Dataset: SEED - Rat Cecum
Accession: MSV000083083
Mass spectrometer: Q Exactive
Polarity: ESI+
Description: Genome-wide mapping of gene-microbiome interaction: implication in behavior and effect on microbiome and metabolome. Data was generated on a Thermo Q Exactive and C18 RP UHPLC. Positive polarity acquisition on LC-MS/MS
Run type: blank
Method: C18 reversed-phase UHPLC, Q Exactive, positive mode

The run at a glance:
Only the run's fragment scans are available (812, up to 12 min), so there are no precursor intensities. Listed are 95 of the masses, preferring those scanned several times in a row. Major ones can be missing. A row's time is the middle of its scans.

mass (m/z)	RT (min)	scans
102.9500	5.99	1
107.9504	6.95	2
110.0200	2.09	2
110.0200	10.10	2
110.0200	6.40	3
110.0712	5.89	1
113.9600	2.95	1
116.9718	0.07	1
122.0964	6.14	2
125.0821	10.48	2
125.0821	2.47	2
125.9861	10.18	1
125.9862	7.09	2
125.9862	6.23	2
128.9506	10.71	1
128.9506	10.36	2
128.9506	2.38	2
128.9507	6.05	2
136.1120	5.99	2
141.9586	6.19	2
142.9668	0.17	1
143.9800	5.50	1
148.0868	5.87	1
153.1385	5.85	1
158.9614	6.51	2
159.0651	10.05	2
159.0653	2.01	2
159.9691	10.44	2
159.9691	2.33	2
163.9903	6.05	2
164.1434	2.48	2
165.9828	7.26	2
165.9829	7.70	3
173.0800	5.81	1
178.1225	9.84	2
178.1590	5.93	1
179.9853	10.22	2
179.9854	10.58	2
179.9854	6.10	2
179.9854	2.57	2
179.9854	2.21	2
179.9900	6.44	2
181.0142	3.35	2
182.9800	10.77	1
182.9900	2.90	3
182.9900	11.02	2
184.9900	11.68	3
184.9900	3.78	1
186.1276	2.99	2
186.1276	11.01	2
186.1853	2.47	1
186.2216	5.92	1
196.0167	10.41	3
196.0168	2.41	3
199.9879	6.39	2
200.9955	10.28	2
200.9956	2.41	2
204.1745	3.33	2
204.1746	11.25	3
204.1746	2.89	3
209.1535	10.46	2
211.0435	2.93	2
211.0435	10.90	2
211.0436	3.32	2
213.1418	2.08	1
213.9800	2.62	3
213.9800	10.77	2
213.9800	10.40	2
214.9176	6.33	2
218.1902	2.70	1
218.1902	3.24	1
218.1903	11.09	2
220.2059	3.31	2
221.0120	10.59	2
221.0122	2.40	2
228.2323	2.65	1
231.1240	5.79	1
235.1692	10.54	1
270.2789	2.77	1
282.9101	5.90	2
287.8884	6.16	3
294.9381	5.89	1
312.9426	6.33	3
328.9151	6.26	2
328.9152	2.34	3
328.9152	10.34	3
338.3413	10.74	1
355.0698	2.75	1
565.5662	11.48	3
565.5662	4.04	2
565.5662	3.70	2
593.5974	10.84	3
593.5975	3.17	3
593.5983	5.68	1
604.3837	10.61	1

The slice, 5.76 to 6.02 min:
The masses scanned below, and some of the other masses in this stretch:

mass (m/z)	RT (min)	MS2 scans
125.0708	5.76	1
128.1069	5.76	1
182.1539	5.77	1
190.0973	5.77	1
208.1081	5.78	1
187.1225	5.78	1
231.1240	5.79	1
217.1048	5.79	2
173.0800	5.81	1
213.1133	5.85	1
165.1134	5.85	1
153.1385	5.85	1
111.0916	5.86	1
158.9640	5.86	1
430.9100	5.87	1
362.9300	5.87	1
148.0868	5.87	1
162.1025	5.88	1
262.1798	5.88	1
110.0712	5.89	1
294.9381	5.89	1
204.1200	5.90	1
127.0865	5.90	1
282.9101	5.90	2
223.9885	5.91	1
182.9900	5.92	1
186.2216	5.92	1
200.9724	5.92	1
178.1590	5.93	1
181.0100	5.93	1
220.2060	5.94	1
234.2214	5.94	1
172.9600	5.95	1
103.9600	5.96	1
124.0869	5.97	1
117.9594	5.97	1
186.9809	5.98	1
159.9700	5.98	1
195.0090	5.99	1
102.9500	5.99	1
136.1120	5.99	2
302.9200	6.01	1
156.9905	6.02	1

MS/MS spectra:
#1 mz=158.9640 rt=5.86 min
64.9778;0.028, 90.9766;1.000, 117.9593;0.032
Likely salt cluster ion. Confidence 0.80.

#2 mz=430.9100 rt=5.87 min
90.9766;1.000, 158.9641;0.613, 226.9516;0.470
Likely salt cluster ion. Confidence 0.80.

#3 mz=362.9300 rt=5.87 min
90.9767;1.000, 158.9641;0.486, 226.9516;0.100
Likely salt cluster ion. Confidence 0.97.

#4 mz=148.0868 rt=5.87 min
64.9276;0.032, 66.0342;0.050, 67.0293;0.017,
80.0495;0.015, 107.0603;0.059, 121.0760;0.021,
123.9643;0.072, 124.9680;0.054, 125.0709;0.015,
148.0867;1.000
The ion is C8H10N3+.

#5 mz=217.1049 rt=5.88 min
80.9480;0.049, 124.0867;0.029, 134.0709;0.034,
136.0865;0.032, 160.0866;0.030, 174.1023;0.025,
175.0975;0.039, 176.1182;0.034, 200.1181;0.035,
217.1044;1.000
Likely inorganic or metal-containing ion. A better scan would help confirm this. Confidence 0.78.

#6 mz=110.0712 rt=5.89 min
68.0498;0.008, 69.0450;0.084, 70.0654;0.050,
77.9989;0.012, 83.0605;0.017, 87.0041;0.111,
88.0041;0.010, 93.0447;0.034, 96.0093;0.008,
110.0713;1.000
The ion is C5H8N3+. Confidence 1.00.
Fragment ions:
- 68.0498 C4H6N+
- 69.0450 C3H5N2+
- 70.0654 C4H8N+
- 83.0605 C4H7N2+
- 93.0447 C5H5N2+
- 110.0713 C5H8N3+ precursor

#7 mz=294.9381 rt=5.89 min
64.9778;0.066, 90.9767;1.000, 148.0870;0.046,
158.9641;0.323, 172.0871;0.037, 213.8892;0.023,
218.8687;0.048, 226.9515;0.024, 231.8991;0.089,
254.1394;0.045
Likely salt cluster ion. Confidence 0.80.

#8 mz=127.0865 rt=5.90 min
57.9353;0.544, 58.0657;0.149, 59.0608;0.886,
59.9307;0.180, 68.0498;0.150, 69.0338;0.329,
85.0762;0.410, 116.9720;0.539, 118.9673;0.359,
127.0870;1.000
Likely formula C6H10N2O ([M+H]+, ion C6H11N2O+). Confidence 0.89.
Possible structures for C6H10N2O [M+H]+ (probability):
- 2,4-dimethyl-4,5-dihydro-1H-pyrimidin-6-one, CC1=NC(C)CC(=O)N1 45%
- 2-methyl-1,4,5,6-tetrahydro-1,3-diazepin-7-one, CC1=NCCCC(=O)N1 6%
- not listed 49%
Fragment ions:
- 58.0657 C3H8N+
- 59.0608 C2H7N2+
- 68.0498 C4H6N+
- 69.0338 C4H5O+
- 85.0762 C4H9N2+
- 127.0870 C6H11N2O+ precursor

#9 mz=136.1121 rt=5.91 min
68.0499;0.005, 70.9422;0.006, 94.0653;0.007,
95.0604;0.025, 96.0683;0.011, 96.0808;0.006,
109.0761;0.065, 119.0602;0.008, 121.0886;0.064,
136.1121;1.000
The ion is C9H14N+.

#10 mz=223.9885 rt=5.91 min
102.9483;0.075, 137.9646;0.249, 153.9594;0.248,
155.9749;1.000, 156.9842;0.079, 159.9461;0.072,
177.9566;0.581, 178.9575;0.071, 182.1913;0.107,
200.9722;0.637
Likely inorganic or metal-containing ion. Confidence 0.80.

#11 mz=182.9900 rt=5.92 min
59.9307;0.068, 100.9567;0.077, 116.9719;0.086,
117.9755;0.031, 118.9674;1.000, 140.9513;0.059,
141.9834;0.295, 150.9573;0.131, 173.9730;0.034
Likely inorganic or metal-containing ion. Confidence 0.80.

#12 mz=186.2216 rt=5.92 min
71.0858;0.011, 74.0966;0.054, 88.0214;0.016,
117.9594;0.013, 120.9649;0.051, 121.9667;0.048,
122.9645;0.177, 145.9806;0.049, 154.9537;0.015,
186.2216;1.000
Best ion formula, uncertain: C12H28N+.

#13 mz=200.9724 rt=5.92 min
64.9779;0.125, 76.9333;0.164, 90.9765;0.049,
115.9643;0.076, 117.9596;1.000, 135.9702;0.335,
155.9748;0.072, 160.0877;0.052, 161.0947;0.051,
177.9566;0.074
Likely inorganic or metal-containing ion. Confidence 0.80.

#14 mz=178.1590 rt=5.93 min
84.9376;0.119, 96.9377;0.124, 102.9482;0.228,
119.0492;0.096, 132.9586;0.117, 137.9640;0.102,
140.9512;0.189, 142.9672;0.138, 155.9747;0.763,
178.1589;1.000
The ion is C12H20N+. A better scan would help confirm this. Some main peaks are unassigned, so the spectrum may be mixed.

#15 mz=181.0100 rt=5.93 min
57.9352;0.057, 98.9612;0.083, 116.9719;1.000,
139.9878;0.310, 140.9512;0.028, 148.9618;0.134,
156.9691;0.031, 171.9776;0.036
Likely inorganic or metal-containing ion. Confidence 0.80.

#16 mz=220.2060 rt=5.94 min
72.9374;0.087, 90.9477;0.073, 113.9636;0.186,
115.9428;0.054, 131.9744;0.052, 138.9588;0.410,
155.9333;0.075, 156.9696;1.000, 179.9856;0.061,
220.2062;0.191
Likely inorganic or metal-containing ion. Confidence 0.80.

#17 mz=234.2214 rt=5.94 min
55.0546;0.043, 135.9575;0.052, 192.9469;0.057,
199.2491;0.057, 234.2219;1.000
Best ion formula, uncertain: C16H28N+.

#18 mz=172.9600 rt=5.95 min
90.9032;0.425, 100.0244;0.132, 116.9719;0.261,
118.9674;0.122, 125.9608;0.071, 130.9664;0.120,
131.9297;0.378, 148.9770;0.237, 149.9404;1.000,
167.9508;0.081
Likely inorganic or metal-containing ion. Confidence 0.80.

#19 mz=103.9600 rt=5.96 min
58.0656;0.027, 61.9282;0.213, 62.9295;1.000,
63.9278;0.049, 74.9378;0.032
Likely inorganic or metal-containing ion. Confidence 0.80.

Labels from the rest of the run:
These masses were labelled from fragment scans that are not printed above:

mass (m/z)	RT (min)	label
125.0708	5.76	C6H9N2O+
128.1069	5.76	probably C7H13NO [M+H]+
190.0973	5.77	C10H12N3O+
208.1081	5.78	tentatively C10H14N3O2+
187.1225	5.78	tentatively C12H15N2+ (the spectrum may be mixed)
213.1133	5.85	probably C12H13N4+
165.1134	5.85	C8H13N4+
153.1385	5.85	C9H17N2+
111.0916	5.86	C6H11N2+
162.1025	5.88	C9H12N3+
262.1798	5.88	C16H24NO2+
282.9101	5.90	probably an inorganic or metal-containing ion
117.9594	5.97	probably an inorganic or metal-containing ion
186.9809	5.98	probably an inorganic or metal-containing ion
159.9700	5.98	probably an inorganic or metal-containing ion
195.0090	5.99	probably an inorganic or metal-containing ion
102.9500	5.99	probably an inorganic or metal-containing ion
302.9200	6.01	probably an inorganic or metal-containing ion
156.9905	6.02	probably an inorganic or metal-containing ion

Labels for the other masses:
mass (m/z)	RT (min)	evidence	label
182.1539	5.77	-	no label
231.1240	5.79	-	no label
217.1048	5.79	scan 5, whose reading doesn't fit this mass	no label
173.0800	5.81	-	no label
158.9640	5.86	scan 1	probably a salt cluster ion
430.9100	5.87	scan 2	probably a salt cluster ion
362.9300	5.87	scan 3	probably a salt cluster ion
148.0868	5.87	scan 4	probably C8H10N3+
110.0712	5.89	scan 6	C5H8N3+
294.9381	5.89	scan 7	probably a salt cluster ion
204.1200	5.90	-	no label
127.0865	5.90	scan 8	probably C6H10N2O [M+H]+
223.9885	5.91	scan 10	probably an inorganic or metal-containing ion
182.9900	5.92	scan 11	probably an inorganic or metal-containing ion
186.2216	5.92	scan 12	tentatively C12H28N+
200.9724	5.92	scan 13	probably an inorganic or metal-containing ion
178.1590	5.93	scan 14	probably C12H20N+ (the spectrum may be mixed)
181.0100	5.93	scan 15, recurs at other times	probably an inorganic or metal-containing ion (perhaps background, or a peak's tail)
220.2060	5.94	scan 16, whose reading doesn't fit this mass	no label
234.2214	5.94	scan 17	tentatively C16H28N+
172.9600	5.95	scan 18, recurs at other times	probably an inorganic or metal-containing ion (perhaps background, or a peak's tail)
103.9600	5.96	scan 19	probably an inorganic or metal-containing ion
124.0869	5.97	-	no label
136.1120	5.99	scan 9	probably C9H14N+